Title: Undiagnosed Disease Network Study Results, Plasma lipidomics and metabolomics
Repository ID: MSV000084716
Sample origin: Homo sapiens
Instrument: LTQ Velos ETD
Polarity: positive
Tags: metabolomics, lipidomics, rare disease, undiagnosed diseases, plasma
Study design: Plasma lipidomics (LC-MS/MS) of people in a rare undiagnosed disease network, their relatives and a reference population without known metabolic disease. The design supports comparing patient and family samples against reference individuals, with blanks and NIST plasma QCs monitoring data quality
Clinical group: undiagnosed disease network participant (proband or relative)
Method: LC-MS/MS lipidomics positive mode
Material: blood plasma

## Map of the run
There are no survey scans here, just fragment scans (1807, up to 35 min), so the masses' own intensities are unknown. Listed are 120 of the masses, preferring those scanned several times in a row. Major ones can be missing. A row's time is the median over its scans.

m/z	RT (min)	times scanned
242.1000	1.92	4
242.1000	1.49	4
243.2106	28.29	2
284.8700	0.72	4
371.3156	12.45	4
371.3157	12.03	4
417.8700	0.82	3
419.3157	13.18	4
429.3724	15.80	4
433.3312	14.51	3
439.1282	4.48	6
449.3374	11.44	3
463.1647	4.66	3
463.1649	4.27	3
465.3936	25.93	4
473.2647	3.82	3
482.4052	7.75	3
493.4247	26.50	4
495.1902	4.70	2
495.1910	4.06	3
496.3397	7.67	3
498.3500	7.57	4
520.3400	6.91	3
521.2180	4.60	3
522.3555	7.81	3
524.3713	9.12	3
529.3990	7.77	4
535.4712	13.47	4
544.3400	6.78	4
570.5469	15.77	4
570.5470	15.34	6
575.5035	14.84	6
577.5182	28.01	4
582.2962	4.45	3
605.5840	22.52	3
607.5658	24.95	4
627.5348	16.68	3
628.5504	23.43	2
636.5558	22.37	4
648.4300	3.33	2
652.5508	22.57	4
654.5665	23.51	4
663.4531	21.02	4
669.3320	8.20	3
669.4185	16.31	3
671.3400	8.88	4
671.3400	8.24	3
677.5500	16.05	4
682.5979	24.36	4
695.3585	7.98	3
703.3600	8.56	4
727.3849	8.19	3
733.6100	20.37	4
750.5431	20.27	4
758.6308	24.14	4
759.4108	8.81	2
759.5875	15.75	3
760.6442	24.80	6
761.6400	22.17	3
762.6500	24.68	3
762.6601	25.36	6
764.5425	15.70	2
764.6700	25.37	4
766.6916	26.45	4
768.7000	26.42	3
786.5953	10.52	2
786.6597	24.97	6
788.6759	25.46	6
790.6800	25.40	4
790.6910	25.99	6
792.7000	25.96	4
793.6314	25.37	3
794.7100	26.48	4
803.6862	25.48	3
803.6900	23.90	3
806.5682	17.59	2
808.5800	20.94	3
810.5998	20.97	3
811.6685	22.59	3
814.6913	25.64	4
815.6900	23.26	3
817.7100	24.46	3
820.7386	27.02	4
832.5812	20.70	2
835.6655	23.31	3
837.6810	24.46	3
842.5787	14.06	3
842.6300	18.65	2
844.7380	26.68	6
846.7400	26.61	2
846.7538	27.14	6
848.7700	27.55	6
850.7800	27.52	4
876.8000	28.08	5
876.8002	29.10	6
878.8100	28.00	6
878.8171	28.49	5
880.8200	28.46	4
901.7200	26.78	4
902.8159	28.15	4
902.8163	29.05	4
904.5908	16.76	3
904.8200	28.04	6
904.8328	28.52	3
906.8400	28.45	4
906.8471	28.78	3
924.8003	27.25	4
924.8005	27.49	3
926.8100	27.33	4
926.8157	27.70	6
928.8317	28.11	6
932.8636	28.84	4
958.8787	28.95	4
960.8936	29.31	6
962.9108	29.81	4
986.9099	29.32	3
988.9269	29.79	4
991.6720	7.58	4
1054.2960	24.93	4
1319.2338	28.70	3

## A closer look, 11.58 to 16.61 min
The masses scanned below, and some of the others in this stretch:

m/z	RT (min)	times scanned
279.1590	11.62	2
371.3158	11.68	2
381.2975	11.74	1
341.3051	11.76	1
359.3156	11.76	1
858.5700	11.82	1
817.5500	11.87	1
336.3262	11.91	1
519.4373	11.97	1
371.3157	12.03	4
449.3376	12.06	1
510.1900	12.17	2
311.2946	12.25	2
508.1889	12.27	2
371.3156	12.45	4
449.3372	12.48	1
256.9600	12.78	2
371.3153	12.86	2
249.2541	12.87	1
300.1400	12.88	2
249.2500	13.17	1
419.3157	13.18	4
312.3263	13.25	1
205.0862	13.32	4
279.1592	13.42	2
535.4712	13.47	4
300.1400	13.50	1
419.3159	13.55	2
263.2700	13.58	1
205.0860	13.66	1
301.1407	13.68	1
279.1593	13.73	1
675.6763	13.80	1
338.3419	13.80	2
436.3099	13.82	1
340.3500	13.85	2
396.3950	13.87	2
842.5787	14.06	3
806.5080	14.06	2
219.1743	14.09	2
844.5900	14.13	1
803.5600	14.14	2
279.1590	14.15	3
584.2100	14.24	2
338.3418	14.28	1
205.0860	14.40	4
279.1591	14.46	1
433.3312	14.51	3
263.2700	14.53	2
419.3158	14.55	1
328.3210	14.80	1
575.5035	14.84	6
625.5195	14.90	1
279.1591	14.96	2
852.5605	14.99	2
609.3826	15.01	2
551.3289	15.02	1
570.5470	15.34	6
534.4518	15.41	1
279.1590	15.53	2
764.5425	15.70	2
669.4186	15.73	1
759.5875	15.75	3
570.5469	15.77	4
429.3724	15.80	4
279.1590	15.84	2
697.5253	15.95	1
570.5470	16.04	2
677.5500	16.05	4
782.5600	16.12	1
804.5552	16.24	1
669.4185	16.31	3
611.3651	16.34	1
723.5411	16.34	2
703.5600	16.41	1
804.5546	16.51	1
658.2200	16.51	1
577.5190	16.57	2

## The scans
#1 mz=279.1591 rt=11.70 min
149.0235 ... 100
Likely formula C16H22O4 ([M+H]+, ion C16H23O4+). (p = 0.96). Class: Benzene and substituted derivatives.
Peak formulas, by exact mass: m/z 149.0235 C8H5O3+ (loss of C8H18O)

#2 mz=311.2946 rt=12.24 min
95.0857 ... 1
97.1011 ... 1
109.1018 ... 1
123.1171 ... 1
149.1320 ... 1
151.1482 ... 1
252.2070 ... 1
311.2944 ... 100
The ion is C20H39O2+. (p = 0.99).
Peak formulas, by exact mass: m/z 95.0857 C7H11+; m/z 97.1011 C7H13+; m/z 109.1018 C8H13+; m/z 123.1171 C9H15+ (loss of C11H24O2); m/z 149.1320 C11H17+; m/z 151.1482 C11H19+ (loss of C9H20O2); m/z 311.2944 C20H39O2+ (precursor)
Possible structures for C20H38O2 [M+H]+ (probability): CC(CCO)CCC1(C)C(C)CCC2(C)C1CCCC2(C)O 16%; ethenyl octadecanoate, C=COC(=O)CCCCCCCCCCCCCCCCC 6%; something else 78%

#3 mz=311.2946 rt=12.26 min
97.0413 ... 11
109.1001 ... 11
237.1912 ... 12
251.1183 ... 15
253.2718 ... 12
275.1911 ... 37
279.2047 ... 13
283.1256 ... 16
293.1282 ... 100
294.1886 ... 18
Tentative composition C20H39O2+. Some main peaks are unassigned, so the spectrum may be mixed.

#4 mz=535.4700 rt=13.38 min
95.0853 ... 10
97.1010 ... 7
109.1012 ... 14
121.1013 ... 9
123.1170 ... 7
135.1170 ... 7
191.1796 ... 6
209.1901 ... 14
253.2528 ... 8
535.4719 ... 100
Tentative composition C34H63O4+.
Peak formulas, by exact mass: m/z 95.0853 C7H11+; m/z 97.1010 C7H13+; m/z 109.1012 C8H13+; m/z 121.1013 C9H13+; m/z 123.1170 C9H15+; m/z 135.1170 C10H15+; m/z 191.1796 C14H23+; m/z 209.1901 C14H25O+; m/z 253.2528 C17H33O+; m/z 535.4719 C34H63O4+ (precursor)

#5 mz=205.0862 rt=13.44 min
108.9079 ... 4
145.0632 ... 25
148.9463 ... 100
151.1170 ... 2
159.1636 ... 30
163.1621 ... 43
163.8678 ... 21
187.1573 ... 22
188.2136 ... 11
Tentative composition C12H13O3+. This scan alone may not settle the call. Some main peaks are unassigned, so the spectrum may be mixed.

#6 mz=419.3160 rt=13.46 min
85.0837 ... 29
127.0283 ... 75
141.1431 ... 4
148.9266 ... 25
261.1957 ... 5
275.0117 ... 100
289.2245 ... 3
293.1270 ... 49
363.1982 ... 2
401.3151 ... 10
The ion is C26H43O4+. This scan alone may not settle the call. Some main peaks are unassigned, so the spectrum may be mixed.

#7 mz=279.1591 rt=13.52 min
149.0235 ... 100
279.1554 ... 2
Likely formula C16H22O4 ([M+H]+, ion C16H23O4+). (p = 0.96). Class: Benzene and substituted derivatives.
Peak formulas, by exact mass: m/z 149.0235 C8H5O3+ (loss of C8H18O)

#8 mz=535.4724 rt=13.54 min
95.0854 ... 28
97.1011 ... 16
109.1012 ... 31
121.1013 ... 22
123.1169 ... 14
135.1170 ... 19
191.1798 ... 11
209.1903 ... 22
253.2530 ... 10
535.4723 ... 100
The ion is C34H63O4+. (p = 0.95). Class: Glycerolipids.
Peak formulas, by exact mass: m/z 95.0854 C7H11+; m/z 97.1011 C7H13+; m/z 109.1012 C8H13+; m/z 121.1013 C9H13+; m/z 123.1169 C9H15+; m/z 135.1170 C10H15+; m/z 191.1798 C14H23+; m/z 209.1903 C14H25O+; m/z 253.2530 C17H33O+; m/z 535.4723 C34H63O4+ (precursor)

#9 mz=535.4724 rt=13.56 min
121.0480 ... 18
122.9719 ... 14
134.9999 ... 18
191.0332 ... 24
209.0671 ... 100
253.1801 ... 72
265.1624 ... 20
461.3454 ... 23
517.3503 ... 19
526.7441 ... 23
The ion is C34H63O4+. This scan alone may not settle the call. Some main peaks are unassigned, so the spectrum may be mixed.

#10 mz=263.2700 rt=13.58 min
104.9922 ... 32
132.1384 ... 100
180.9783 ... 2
Tentative composition C14H35N2O2+. This scan alone may not settle the call. (p = 0.69).
Peak formulas, by exact mass: m/z 132.1384 C7H18NO+ (loss of C7H17NO)

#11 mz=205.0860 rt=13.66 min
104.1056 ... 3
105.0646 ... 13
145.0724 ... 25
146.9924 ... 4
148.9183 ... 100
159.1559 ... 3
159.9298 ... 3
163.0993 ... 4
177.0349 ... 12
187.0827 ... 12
Tentative composition C12H13O3+. This scan alone may not settle the call. Some main peaks are unassigned, so the spectrum may be mixed.

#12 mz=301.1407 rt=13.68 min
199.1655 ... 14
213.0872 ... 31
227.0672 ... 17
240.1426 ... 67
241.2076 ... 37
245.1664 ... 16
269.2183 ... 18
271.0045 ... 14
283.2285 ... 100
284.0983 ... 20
Tentative composition C16H22NaO4+. Some main peaks are unassigned, so the spectrum may be mixed.

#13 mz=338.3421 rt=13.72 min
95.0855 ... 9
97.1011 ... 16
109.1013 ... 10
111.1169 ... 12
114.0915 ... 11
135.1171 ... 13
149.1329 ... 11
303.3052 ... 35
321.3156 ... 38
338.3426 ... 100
Lipid FA 22:1 amide (C22H43NO, [M+H]+), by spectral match. Belongs to fatty acid amide.
Peak formulas, by exact mass: m/z 97.1011 C7H13+; m/z 109.1013 C8H13+; m/z 111.1169 C8H15+; m/z 114.0915 C6H12NO+; m/z 135.1171 C10H15+; m/z 149.1329 C11H17+; m/z 303.3052 C22H39+ (loss of H2O + NH3); m/z 321.3156 C22H41O+ (loss of NH3); m/z 338.3426 C22H44NO+ (precursor)

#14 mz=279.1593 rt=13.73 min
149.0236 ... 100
Likely formula C16H22O4 ([M+H]+, ion C16H23O4+). (p = 0.96). Class: Benzene and substituted derivatives.
Peak formulas, by exact mass: m/z 149.0236 C8H5O3+ (loss of C8H18O)

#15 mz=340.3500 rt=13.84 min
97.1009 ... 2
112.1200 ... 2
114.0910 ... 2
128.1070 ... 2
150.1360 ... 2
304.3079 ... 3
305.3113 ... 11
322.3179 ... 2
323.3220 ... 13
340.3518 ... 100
Fragments with one fitting formula: 128.1070 C7H14NO+, 97.1009 C7H13+.

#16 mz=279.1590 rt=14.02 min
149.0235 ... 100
Likely formula C16H22O4 ([M+H]+, ion C16H23O4+). (p = 0.78). Class: Benzene and substituted derivatives.
Peak formulas, by exact mass: m/z 149.0235 C8H5O3+ (loss of C8H18O)
Possible structures for C16H22O4 [M+H]+ (probability): Dibutyl phthalate, CCCCOC(=O)c1ccccc1C(=O)OCCCC 27%; Octyl hydrogen phthalate, CCCCCCCCOC(=O)c1ccccc1C(=O)O 6%; Diisobutyl phthalate, CC(C)COC(=O)c1ccccc1C(=O)OCC(C)C 6%; something else 61%

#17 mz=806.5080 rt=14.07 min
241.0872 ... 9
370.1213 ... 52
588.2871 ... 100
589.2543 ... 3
Likely formula C48H69N3O6 ([M+Na]+, ion C48H69N3NaO6+). (p = 0.75) Class: Benzene and substituted derivatives. This scan alone may not settle the call.

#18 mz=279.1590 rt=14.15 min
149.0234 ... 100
Likely formula C16H22O4 ([M+H]+, ion C16H23O4+). (p = 0.88). Class: Benzene and substituted derivatives.
Peak formulas, by exact mass: m/z 149.0234 C8H5O3+ (loss of C8H18O)

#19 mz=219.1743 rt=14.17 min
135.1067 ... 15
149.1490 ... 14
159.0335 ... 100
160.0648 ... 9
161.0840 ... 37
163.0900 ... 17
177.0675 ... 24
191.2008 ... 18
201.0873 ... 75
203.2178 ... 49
Tentative composition C15H23O+. This scan alone may not settle the call. Some main peaks are unassigned, so the spectrum may be mixed.

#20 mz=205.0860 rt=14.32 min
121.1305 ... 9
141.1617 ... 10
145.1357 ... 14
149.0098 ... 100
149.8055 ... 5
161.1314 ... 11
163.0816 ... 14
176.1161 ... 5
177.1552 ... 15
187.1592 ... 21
The ion is C12H13O3+. This scan alone may not settle the call. Some main peaks are unassigned, so the spectrum may be mixed.

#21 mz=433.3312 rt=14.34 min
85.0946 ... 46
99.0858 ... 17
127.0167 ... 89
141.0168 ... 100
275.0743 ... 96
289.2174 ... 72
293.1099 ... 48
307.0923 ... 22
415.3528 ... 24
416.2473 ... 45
Tentative composition C27H45O4+. Some main peaks are unassigned, so the spectrum may be mixed.

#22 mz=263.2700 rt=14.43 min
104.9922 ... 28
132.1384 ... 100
Tentative composition C14H35N2O2+. This scan alone may not settle the call. (p = 0.72).
Peak formulas, by exact mass: m/z 132.1384 C7H18NO+ (loss of C7H17NO)

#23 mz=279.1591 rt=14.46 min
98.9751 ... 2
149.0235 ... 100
Likely formula C16H22O4 ([M+H]+, ion C16H23O4+). (p = 0.85). Class: Benzene and substituted derivatives.
Peak formulas, by exact mass: m/z 149.0235 C8H5O3+ (loss of C8H18O)
Possible structures for C16H22O4 [M+H]+ (probability): Dibutyl phthalate, CCCCOC(=O)c1ccccc1C(=O)OCCCC 29%; Octyl hydrogen phthalate, CCCCCCCCOC(=O)c1ccccc1C(=O)O 6%; Diisobutyl phthalate, CC(C)COC(=O)c1ccccc1C(=O)OCC(C)C 6%; something else 59%

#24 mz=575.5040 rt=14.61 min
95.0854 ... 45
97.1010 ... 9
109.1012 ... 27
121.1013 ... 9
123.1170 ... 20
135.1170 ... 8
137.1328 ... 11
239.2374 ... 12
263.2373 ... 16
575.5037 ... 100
The ion is C37H67O4+. (p = 0.99). Class: Glycerolipids.
Peak formulas, by exact mass: m/z 95.0854 C7H11+; m/z 97.1010 C7H13+; m/z 109.1012 C8H13+; m/z 121.1013 C9H13+; m/z 123.1170 C9H15+; m/z 135.1170 C10H15+; m/z 137.1328 C10H17+; m/z 239.2374 C16H31O+; m/z 263.2373 C18H31O+; m/z 575.5037 C37H67O4+ (precursor)

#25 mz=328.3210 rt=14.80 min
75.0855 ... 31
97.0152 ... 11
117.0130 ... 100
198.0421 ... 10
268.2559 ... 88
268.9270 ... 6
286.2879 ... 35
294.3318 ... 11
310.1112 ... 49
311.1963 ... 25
Tentative composition C20H42NO2+. Some main peaks are unassigned, so the spectrum may be mixed.

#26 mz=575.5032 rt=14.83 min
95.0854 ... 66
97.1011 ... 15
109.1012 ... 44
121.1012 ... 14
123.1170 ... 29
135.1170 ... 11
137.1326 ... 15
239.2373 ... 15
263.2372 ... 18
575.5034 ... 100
The ion is C37H67O4+. (p = 0.99). Class: Glycerolipids.
Peak formulas, by exact mass: m/z 95.0854 C7H11+; m/z 97.1011 C7H13+; m/z 109.1012 C8H13+; m/z 121.1012 C9H13+; m/z 123.1170 C9H15+; m/z 135.1170 C10H15+; m/z 137.1326 C10H17+; m/z 239.2373 C16H31O+; m/z 263.2372 C18H31O+; m/z 575.5034 C37H67O4+ (precursor)

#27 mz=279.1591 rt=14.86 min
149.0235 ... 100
Likely formula C16H22O4 ([M+H]+, ion C16H23O4+). (p = 0.95). Class: Benzene and substituted derivatives.
Peak formulas, by exact mass: m/z 149.0235 C8H5O3+ (loss of C8H18O)

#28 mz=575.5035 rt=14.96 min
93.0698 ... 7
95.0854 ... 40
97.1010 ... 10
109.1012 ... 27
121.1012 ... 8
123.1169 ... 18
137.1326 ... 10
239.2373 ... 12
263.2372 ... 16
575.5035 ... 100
The ion is C37H67O4+. (p = 0.99). Class: Glycerolipids.
Peak formulas, by exact mass: m/z 93.0698 C7H9+; m/z 95.0854 C7H11+; m/z 97.1010 C7H13+; m/z 109.1012 C8H13+; m/z 121.1012 C9H13+; m/z 123.1169 C9H15+; m/z 137.1326 C10H17+; m/z 239.2373 C16H31O+; m/z 263.2372 C18H31O+; m/z 575.5035 C37H67O4+ (precursor)

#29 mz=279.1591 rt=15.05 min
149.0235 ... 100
Likely formula C16H22O4 ([M+H]+, ion C16H23O4+). (p = 0.91). Class: Benzene and substituted derivatives.
Peak formulas, by exact mass: m/z 149.0235 C8H5O3+ (loss of C8H18O)
Possible structures for C16H22O4 [M+H]+ (probability): Dibutyl phthalate, CCCCOC(=O)c1ccccc1C(=O)OCCCC 29%; Octyl hydrogen phthalate, CCCCCCCCOC(=O)c1ccccc1C(=O)O 6%; Diisobutyl phthalate, CC(C)COC(=O)c1ccccc1C(=O)OCC(C)C 6%; something else 59%

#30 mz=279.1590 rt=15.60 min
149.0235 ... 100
Likely formula C16H22O4 ([M+H]+, ion C16H23O4+). (p = 0.91). Class: Benzene and substituted derivatives.
Peak formulas, by exact mass: m/z 149.0235 C8H5O3+ (loss of C8H18O)
Possible structures for C16H22O4 [M+H]+ (probability): Octyl hydrogen phthalate, CCCCCCCCOC(=O)c1ccccc1C(=O)O 28%; Dibutyl phthalate, CCCCOC(=O)c1ccccc1C(=O)OCCCC 7%; Diisobutyl phthalate, CC(C)COC(=O)c1ccccc1C(=O)OCC(C)C 6%; something else 59%

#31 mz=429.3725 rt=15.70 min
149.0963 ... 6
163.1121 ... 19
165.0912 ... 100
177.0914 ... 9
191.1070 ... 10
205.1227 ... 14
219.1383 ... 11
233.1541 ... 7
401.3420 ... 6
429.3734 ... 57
The ion is C29H49O2+. (p = 0.98). Class: Prenol lipids.
Peak formulas, by exact mass: m/z 149.0963 C10H13O+; m/z 163.1121 C11H15O+; m/z 165.0912 C10H13O2+; m/z 177.0914 C11H13O2+; m/z 191.1070 C12H15O2+; m/z 205.1227 C13H17O2+; m/z 219.1383 C14H19O2+; m/z 233.1541 C15H21O2+ (loss of C14H28); m/z 401.3420 C27H45O2+ (loss of C2H4); m/z 429.3734 C29H49O2+ (precursor)

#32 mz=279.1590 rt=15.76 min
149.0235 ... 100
Likely formula C16H22O4 ([M+H]+, ion C16H23O4+). (p = 0.96). Class: Benzene and substituted derivatives.
Peak formulas, by exact mass: m/z 149.0235 C8H5O3+ (loss of C8H18O)

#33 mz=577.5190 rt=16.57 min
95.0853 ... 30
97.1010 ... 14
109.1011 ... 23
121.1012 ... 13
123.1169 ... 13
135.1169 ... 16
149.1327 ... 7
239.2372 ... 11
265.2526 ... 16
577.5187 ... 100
The ion is C37H69O4+. (p = 1.00). Class: Glycerolipids.
Peak formulas, by exact mass: m/z 95.0853 C7H11+; m/z 97.1010 C7H13+; m/z 109.1011 C8H13+; m/z 121.1012 C9H13+; m/z 123.1169 C9H15+; m/z 135.1169 C10H15+; m/z 149.1327 C11H17+; m/z 239.2372 C16H31O+; m/z 265.2526 C18H33O+; m/z 577.5187 C37H69O4+ (precursor)

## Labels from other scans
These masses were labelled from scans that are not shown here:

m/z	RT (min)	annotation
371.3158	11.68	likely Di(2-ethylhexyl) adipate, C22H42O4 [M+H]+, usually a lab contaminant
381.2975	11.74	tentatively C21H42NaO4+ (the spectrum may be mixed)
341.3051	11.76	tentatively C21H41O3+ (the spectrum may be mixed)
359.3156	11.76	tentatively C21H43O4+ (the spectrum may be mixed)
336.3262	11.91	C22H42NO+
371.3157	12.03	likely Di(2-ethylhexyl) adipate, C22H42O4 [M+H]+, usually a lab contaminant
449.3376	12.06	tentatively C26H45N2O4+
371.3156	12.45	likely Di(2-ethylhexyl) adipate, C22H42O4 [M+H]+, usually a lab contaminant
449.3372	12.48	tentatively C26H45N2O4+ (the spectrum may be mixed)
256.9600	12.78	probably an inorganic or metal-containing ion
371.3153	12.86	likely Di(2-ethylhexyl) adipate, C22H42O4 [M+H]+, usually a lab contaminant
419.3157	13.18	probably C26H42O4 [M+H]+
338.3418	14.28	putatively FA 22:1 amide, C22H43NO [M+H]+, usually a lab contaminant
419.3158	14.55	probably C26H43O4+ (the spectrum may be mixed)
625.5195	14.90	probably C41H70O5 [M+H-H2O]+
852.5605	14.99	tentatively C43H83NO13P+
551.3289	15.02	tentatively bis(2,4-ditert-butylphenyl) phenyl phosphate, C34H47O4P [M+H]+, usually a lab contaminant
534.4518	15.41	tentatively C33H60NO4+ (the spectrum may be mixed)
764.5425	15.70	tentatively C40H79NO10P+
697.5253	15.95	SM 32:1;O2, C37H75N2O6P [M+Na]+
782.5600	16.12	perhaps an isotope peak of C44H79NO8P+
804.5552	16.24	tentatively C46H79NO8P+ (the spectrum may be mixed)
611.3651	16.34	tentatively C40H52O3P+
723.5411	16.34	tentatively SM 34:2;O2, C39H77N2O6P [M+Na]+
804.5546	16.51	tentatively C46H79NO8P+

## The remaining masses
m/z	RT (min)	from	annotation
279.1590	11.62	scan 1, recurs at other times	probably C16H22O4 [M+H]+ (perhaps background, or a peak's tail)
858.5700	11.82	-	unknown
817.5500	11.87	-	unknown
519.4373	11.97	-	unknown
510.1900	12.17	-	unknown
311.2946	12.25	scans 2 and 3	C20H39O2+
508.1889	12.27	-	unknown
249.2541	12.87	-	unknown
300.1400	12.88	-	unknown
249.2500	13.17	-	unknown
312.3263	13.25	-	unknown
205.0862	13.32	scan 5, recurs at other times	tentatively C12H13O3+ (the spectrum may be mixed) (perhaps background, or a peak's tail)
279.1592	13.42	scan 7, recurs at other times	probably C16H22O4 [M+H]+ (perhaps background, or a peak's tail)
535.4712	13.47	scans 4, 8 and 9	tentatively C34H63O4+
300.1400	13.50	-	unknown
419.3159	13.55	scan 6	probably C26H43O4+ (the spectrum may be mixed)
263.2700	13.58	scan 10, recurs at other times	tentatively C14H35N2O2+ (perhaps background, or a peak's tail)
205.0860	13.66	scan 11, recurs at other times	tentatively C12H13O3+ (the spectrum may be mixed) (perhaps background, or a peak's tail)
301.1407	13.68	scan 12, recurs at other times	tentatively C16H22NaO4+ (the spectrum may be mixed) (perhaps background, or a peak's tail)
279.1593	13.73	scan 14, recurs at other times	probably C16H22O4 [M+H]+ (perhaps background, or a peak's tail)
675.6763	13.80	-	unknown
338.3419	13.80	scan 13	putatively FA 22:1 amide, C22H43NO [M+H]+, usually a lab contaminant
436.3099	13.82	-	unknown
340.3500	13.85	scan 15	unknown
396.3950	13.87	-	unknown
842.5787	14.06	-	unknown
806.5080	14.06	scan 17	probably C48H69N3O6 [M+Na]+
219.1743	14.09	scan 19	tentatively C15H23O+ (the spectrum may be mixed)
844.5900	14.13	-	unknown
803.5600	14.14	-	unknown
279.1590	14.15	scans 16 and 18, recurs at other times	probably C16H22O4 [M+H]+ (perhaps background, or a peak's tail)
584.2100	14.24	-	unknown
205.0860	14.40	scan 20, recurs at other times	probably C12H13O3+ (the spectrum may be mixed) (perhaps background, or a peak's tail)
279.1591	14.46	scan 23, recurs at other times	probably C16H22O4 [M+H]+ (perhaps background, or a peak's tail)
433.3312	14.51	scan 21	tentatively C27H45O4+ (the spectrum may be mixed)
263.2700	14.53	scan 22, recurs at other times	tentatively C14H35N2O2+ (perhaps background, or a peak's tail)
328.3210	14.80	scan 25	tentatively C20H42NO2+ (the spectrum may be mixed)
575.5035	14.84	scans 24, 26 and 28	C37H67O4+
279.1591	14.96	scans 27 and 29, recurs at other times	probably C16H22O4 [M+H]+ (perhaps background, or a peak's tail)
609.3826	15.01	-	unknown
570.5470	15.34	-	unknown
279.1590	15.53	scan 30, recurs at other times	probably C16H22O4 [M+H]+ (perhaps background, or a peak's tail)
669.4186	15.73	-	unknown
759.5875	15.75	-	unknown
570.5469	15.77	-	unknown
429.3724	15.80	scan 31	C29H49O2+
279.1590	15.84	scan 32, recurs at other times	probably C16H22O4 [M+H]+ (perhaps background, or a peak's tail)
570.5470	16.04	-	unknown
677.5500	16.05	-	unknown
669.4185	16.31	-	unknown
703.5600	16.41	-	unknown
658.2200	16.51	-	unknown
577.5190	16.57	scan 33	C37H69O4+